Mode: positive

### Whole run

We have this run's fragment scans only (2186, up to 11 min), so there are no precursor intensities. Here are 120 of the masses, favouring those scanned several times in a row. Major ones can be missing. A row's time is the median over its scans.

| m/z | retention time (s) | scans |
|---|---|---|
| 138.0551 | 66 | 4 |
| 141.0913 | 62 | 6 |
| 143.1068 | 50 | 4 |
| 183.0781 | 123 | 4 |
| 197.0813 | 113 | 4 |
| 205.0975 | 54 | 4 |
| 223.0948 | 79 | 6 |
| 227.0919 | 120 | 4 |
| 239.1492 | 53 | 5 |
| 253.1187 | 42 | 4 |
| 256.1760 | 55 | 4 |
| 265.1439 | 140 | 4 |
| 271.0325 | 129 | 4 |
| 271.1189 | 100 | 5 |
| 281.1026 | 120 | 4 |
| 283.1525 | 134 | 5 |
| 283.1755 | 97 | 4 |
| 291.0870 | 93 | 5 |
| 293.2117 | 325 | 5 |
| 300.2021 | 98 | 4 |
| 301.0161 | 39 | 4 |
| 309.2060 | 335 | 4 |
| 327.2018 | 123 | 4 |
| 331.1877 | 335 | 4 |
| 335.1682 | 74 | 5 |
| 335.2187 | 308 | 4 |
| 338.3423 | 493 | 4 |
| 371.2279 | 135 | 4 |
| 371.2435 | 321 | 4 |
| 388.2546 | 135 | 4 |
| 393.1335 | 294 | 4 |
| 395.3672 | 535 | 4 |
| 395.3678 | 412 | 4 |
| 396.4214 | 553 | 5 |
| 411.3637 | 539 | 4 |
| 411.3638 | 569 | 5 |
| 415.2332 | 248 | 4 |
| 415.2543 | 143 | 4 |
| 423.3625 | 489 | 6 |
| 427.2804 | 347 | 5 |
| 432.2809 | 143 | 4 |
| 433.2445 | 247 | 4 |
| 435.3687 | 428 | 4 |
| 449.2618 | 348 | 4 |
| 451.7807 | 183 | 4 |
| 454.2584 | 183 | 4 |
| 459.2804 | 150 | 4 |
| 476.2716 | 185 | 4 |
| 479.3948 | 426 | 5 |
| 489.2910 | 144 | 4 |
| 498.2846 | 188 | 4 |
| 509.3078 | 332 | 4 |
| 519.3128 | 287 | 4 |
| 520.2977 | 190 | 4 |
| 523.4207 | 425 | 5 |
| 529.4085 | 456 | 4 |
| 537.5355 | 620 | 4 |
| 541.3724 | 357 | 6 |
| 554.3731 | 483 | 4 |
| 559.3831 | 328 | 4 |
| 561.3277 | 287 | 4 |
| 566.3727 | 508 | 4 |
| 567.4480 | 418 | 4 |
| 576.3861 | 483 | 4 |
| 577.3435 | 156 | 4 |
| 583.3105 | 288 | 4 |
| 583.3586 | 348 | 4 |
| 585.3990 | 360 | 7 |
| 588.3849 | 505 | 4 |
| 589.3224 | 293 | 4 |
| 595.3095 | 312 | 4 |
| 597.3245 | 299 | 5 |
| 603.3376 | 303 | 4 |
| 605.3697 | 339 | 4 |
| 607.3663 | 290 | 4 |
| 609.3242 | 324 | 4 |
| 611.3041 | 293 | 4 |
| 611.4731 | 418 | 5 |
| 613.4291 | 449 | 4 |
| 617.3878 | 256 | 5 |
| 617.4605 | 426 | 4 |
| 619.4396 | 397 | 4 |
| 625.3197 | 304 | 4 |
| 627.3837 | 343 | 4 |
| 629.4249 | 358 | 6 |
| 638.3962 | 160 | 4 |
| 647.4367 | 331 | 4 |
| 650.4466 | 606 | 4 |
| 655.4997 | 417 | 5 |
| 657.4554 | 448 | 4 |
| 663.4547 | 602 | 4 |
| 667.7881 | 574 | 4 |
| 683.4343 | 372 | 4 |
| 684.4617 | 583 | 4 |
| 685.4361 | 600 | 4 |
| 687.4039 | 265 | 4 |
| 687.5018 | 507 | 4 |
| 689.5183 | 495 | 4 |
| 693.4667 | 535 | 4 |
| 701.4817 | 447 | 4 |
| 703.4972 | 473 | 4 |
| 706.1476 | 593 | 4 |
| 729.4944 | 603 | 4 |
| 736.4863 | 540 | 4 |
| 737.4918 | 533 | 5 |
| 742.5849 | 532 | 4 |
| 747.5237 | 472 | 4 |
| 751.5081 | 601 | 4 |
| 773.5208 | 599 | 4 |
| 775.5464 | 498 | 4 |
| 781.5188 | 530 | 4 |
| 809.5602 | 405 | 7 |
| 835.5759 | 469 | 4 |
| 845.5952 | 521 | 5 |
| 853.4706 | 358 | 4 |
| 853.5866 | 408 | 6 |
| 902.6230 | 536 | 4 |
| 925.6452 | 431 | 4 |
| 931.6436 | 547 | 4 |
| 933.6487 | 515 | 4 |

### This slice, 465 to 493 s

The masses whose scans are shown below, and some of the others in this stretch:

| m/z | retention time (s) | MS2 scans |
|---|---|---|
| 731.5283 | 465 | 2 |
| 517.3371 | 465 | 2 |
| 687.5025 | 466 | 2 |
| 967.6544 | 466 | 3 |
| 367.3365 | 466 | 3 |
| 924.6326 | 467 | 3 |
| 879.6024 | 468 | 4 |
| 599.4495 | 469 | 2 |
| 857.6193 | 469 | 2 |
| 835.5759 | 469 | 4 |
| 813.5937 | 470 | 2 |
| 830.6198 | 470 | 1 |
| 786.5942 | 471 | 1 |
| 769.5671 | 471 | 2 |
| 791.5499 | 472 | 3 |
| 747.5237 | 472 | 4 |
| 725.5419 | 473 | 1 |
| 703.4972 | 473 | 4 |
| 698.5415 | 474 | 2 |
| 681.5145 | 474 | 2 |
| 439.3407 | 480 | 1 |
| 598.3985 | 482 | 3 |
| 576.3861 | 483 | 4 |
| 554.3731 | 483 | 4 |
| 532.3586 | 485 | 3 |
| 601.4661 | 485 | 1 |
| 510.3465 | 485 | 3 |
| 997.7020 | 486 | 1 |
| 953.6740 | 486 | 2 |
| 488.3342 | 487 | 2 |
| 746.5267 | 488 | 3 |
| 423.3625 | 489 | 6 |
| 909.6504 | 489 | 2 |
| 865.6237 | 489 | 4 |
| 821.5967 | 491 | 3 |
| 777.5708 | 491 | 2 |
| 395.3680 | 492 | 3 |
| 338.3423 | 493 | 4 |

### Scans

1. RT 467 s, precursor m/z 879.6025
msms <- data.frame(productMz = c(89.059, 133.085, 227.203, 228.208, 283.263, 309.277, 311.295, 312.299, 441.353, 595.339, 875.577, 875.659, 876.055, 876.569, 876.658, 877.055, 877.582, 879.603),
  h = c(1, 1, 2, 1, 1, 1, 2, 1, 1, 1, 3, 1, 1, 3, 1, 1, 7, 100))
Tentative composition C44H88NaO15+. This ion alone may not settle the call.

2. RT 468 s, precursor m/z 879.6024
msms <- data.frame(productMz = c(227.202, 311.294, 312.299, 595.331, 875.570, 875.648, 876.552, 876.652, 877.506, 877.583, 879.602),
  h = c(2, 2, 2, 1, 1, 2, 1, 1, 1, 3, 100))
Tentative composition C44H88NaO15+. This ion alone may not settle the call.

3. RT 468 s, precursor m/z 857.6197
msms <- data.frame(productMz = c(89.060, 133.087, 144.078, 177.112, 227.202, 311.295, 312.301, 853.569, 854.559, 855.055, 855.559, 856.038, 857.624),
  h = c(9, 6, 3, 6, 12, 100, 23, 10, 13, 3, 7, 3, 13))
Tentative composition C44H89O15+.
Assigned peaks: 857.624 C44H89O15+ precursor | 311.295 C20H39O2+ | 89.060 C4H9O2+
Structure candidates for C44H88O15 [M+H]+, most likely first: CCCCCCCCCCCCCCCCCC(=O)OCCOCCOCCOCCOCCOCCOCCOCCOCCOCCOCCOCCOCCO (in silico): 0.16 | none of these: 0.84

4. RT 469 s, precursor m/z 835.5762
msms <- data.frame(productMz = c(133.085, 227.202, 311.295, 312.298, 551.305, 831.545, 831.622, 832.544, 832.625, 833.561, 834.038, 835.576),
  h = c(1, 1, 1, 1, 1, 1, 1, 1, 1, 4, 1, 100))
Tentative composition C42H84NaO14+. This ion alone may not settle the call.

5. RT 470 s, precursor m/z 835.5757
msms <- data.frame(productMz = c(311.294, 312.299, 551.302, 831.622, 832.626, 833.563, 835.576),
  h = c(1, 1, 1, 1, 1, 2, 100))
Tentative composition C42H84NaO14+. This ion alone may not settle the call.

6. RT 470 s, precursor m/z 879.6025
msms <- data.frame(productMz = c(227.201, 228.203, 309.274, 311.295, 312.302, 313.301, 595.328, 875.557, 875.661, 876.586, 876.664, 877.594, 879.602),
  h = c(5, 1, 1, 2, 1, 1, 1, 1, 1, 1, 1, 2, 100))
Likely formula C44H88O15 ([M+Na]+, ion C44H88NaO15+). This ion alone may not settle the call.
Assigned peaks: 595.328 C26H52NaO13+ | 311.295 C20H39O2+ | 227.201 C14H27O2+

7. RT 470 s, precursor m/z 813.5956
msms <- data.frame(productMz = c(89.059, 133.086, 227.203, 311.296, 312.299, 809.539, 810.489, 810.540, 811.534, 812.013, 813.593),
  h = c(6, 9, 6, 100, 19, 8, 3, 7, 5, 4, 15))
[M+H]+ of C42H84O14; a weak lead is CCCCCCCCCCCCCCCCCC(=O)OCCOCCOCCOCCOCCOCCOCCOCCOCCOCCOCCOCCO or something close to it.
Assigned peaks: 813.593 C42H85O14+ precursor | 311.296 C20H39O2+ | 89.059 C4H9O2+

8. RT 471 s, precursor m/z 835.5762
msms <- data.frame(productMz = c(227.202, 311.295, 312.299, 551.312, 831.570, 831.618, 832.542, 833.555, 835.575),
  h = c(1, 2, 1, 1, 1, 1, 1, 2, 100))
Elutes with scan 7, and together they fit one molecule, C42H84O14, as [M+H]+ there and [M+Na]+ here. That would make the ion C42H84NaO14+.

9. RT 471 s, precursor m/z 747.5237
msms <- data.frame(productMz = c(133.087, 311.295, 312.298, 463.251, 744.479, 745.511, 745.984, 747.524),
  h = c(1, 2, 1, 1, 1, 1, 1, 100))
Tentative composition C38H76NaO12+. This scan alone may not settle the call.

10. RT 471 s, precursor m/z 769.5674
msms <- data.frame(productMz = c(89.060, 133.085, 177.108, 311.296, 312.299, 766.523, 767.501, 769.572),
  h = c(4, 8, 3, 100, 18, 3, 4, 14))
[M+H]+ of C40H80O13; a weak lead is CCCCCCCCCCCCCCCCCC(=O)OCCOCCOCCOCCOCCOCCOCCOCCOCCOCCOCCO or something close to it.
Assigned peaks: 769.572 C40H81O13+ precursor | 311.296 C20H39O2+

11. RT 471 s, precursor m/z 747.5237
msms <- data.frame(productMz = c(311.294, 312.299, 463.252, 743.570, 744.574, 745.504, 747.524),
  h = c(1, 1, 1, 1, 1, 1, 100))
Tentative composition C38H76NaO12+.

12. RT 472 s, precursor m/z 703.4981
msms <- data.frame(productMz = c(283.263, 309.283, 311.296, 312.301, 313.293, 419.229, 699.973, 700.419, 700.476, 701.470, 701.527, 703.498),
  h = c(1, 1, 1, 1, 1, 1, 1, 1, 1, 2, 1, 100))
Tentative composition C36H72NaO11+. This scan alone may not settle the call.

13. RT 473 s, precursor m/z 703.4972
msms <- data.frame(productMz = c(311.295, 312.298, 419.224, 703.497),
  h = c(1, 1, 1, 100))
[M+Na]+ of C36H72O11; a weak lead is CCCCCCCCCCCCCCCCCC(=O)OCCOCCOCCOCCOCCOCCOCCOCCOCCO or something close to it.
Assigned peaks: 703.497 C36H72NaO11+ precursor | 419.224 C18H36NaO9+ | 311.295 C20H39O2+

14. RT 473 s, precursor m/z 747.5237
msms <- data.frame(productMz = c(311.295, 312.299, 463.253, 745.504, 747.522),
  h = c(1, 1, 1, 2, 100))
Tentative composition C38H76NaO12+. This scan alone may not settle the call.

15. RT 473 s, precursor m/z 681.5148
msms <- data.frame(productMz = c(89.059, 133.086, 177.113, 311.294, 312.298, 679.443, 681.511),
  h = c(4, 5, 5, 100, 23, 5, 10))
Appears at about the same time as scan 13, and together they fit one molecule, C36H72O11, as [M+Na]+ there and [M+H]+ here. [M+H]+ of C36H72O11; a weak lead is CCCCCCCCCCCCCCCCCC(=O)OCCOCCOCCOCCOCCOCCOCCOCCOCCO or something close to it.
Assigned peaks: 681.511 C36H73O11+ precursor | 311.294 C20H39O2+ | 89.059 C4H9O2+

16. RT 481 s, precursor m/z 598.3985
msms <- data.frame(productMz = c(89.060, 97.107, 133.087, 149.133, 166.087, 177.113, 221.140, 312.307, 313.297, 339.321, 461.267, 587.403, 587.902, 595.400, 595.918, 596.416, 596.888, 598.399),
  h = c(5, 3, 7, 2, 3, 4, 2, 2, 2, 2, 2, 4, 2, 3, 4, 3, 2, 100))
By mass alone: 89.060 C4H9O2+. Possible markers: 89.060 (polyethylene glycol unit). No formula scored well. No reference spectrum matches.

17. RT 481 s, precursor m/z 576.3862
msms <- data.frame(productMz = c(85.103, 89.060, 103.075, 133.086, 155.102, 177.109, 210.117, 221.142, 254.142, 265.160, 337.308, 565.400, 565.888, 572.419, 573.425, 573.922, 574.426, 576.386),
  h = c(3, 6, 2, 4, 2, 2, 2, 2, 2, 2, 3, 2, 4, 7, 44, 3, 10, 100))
By mass alone: 89.060 C4H9O2+. No formula scored well. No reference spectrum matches.

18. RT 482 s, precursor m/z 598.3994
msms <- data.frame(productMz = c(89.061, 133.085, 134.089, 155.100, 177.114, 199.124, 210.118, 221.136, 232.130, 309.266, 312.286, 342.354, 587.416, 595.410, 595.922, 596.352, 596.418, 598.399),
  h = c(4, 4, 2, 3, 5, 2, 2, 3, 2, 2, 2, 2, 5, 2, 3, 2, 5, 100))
No formula scored well. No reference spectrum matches.

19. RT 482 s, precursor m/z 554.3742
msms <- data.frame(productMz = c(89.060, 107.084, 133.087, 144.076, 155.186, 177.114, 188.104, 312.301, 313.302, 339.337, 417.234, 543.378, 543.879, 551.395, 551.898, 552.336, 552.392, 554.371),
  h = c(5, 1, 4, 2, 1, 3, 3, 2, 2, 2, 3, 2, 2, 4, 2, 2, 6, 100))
By mass alone: 144.076 C5H10N3O2+, 89.060 C4H9O2+. Possible markers: 89.060 (polyethylene glycol unit). No formula scored well. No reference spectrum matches.

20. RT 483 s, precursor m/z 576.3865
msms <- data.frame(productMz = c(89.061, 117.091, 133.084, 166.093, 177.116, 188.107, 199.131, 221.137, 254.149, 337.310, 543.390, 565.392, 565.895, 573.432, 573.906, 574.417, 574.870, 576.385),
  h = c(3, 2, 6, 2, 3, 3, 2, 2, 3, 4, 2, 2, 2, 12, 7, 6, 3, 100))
No formula scored well. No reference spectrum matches.

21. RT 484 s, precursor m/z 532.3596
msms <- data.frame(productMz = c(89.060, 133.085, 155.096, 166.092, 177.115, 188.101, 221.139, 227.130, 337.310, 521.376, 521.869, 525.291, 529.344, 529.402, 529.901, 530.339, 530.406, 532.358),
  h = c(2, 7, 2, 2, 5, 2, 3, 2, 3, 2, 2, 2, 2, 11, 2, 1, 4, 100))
By mass alone: 89.060 C4H9O2+. Possible markers: 89.060 (polyethylene glycol unit). No formula scored well. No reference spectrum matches.

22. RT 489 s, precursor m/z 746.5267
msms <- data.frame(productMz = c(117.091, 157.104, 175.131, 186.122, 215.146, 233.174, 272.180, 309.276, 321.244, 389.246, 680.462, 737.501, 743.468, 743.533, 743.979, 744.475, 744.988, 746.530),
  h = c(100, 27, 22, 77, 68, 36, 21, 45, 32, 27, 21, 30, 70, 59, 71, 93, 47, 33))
By mass alone: 117.091 C6H13O2+. No formula scored well. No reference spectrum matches.

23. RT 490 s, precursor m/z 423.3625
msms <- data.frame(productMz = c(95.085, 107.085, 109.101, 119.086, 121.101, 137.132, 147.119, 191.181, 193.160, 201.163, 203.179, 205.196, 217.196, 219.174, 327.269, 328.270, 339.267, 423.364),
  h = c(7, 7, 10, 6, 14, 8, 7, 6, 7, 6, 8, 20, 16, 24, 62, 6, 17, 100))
Likely formula C30H46O ([M+H]+, ion C30H47O+).
Assigned peaks: 423.364 C30H47O+ precursor | 327.269 C23H35O+ (C7H12 lost) | 219.174 C15H23O+ | 217.196 C16H25+ | 203.179 C15H23+ | 191.181 C14H23+ | 137.132 C10H17+ | 121.101 C9H13+ | 119.086 C9H11+ | 109.101 C8H13+ | 107.085 C8H11+ | 95.085 C7H11+

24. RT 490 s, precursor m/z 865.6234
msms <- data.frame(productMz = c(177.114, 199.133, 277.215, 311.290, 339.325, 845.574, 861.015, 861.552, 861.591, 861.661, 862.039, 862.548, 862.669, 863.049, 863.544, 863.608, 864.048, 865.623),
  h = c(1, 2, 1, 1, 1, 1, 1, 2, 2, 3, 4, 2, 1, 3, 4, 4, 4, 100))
Tentative composition C44H90NaO14+. This ion alone may not settle the call.

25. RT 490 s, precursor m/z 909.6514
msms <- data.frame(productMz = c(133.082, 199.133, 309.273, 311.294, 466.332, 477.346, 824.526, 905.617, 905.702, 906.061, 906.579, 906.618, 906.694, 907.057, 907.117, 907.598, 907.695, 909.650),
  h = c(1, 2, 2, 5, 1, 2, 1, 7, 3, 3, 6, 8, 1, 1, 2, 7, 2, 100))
Tentative composition C46H94NaO15+. This ion alone may not settle the call.

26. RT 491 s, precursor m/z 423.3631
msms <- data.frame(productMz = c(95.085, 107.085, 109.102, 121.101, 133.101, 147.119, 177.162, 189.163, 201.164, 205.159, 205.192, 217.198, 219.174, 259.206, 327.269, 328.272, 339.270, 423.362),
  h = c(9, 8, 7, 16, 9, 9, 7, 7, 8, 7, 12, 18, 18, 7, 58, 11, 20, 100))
Likely formula C30H46O ([M+H]+, ion C30H47O+).
Assigned peaks: 423.362 C30H47O+ precursor | 339.270 C24H35O+ (C6H12 lost) | 327.269 C23H35O+ (C7H12 lost) | 259.206 C18H27O+ | 219.174 C15H23O+ | 205.159 C14H21O+ | 201.164 C15H21+ | 189.163 C14H21+ | 121.101 C9H13+ | 109.102 C8H13+ | 107.085 C8H11+ | 95.085 C7H11+

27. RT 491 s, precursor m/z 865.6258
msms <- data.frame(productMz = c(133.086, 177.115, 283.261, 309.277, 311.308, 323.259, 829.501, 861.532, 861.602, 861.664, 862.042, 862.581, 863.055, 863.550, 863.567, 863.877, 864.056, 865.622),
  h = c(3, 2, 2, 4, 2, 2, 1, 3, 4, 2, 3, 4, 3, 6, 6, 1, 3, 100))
Tentative composition C44H90NaO14+. This ion alone may not settle the call.

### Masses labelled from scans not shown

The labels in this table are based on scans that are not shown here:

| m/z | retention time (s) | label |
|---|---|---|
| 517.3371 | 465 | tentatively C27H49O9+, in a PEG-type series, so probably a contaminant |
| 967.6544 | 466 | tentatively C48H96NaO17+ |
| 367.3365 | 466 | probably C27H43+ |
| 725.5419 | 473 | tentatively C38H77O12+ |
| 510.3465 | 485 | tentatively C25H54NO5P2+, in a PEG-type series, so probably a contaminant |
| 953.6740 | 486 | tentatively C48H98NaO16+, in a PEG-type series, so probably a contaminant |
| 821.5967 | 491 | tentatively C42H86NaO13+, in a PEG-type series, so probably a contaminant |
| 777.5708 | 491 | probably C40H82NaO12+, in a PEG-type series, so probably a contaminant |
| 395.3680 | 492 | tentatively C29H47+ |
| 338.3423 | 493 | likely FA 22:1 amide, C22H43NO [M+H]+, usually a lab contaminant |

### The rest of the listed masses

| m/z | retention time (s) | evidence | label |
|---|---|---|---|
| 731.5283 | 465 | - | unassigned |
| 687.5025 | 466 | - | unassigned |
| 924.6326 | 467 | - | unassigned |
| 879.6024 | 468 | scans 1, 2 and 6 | probably C44H88O15 [M+Na]+ |
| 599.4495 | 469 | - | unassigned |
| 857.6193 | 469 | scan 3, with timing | probably [M+H]+ of the molecule that gives 879.6024 (C44H88O15) |
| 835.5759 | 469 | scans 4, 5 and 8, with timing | probably [M+Na]+ of the molecule that gives 813.5937 (C42H84O14), usually a lab contaminant |
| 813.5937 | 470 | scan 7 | tentatively CCCCCCCCCCCCCCCCCC(=O)OCCOCCOCCOCCOCCOCCOCCOCCOCCOCCOCCOCCO or an isomer, C42H84O14 [M+H]+, usually a lab contaminant |
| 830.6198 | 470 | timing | probably [M+NH4]+ of the molecule that gives 813.5937 (C42H84O14), usually a lab contaminant |
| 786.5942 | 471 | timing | probably [M+NH4]+ of the molecule that gives 769.5671 (C40H80O13), usually a lab contaminant |
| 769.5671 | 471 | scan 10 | tentatively CCCCCCCCCCCCCCCCCC(=O)OCCOCCOCCOCCOCCOCCOCCOCCOCCOCCOCCO or an isomer, C40H80O13 [M+H]+, usually a lab contaminant |
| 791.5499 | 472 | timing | probably [M+Na]+ of the molecule that gives 769.5671 (C40H80O13), usually a lab contaminant |
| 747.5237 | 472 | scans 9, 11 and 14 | tentatively C38H76NaO12+ |
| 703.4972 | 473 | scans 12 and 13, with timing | probably [M+Na]+ of the molecule that gives 681.5145 (C36H72O11), usually a lab contaminant |
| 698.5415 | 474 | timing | probably [M+NH4]+ of the molecule that gives 681.5145 (C36H72O11), usually a lab contaminant |
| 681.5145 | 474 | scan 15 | tentatively CCCCCCCCCCCCCCCCCC(=O)OCCOCCOCCOCCOCCOCCOCCOCCOCCO or an isomer, C36H72O11 [M+H]+, usually a lab contaminant |
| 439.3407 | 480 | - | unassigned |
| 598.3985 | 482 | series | likely an ethoxylated polymer, one of a series with steps of C2H4O |
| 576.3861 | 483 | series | likely an ethoxylated polymer, one of a series with steps of C2H4O |
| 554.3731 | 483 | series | likely an ethoxylated polymer, one of a series with steps of C2H4O |
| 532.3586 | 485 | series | likely an ethoxylated polymer, one of a series with steps of C2H4O |
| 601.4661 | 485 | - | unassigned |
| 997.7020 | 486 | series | likely an ethoxylated polymer, one of a series with steps of C2H4O |
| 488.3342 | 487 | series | likely an ethoxylated polymer, one of a series with steps of C2H4O |
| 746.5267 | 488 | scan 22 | unassigned |
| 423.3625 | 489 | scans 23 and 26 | probably C30H46O [M+H]+ |
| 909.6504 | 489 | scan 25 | tentatively C46H94NaO15+, in a PEG-type series, so probably a contaminant |
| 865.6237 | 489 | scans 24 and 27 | tentatively C44H90NaO14+, in a PEG-type series, so probably a contaminant |

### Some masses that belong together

- At 468 s, 2 masses probably come from one molecule, C44H88O15: 879.6024 [M+Na]+ and 857.6193 [M+H]+.
- At 470 s, 3 masses probably come from one molecule, tentatively CCCCCCCCCCCCCCCCCC(=O)OCCOCCOCCOCCOCCOCCOCCOCCOCCOCCOCCOCCO or an isomer (C42H84O14), usually a lab contaminant: 813.5937 [M+H]+, 835.5759 [M+Na]+ and 830.6198 [M+NH4]+.
- At 471 s, 3 masses probably come from one molecule, tentatively CCCCCCCCCCCCCCCCCC(=O)OCCOCCOCCOCCOCCOCCOCCOCCOCCOCCOCCO or an isomer (C40H80O13), usually a lab contaminant: 769.5671 [M+H]+, 791.5499 [M+Na]+ and 786.5942 [M+NH4]+.
- At 474 s, 3 masses probably come from one molecule, tentatively CCCCCCCCCCCCCCCCCC(=O)OCCOCCOCCOCCOCCOCCOCCOCCOCCO or an isomer (C36H72O11), usually a lab contaminant: 681.5145 [M+H]+, 703.4972 [M+Na]+ and 698.5415 [M+NH4]+.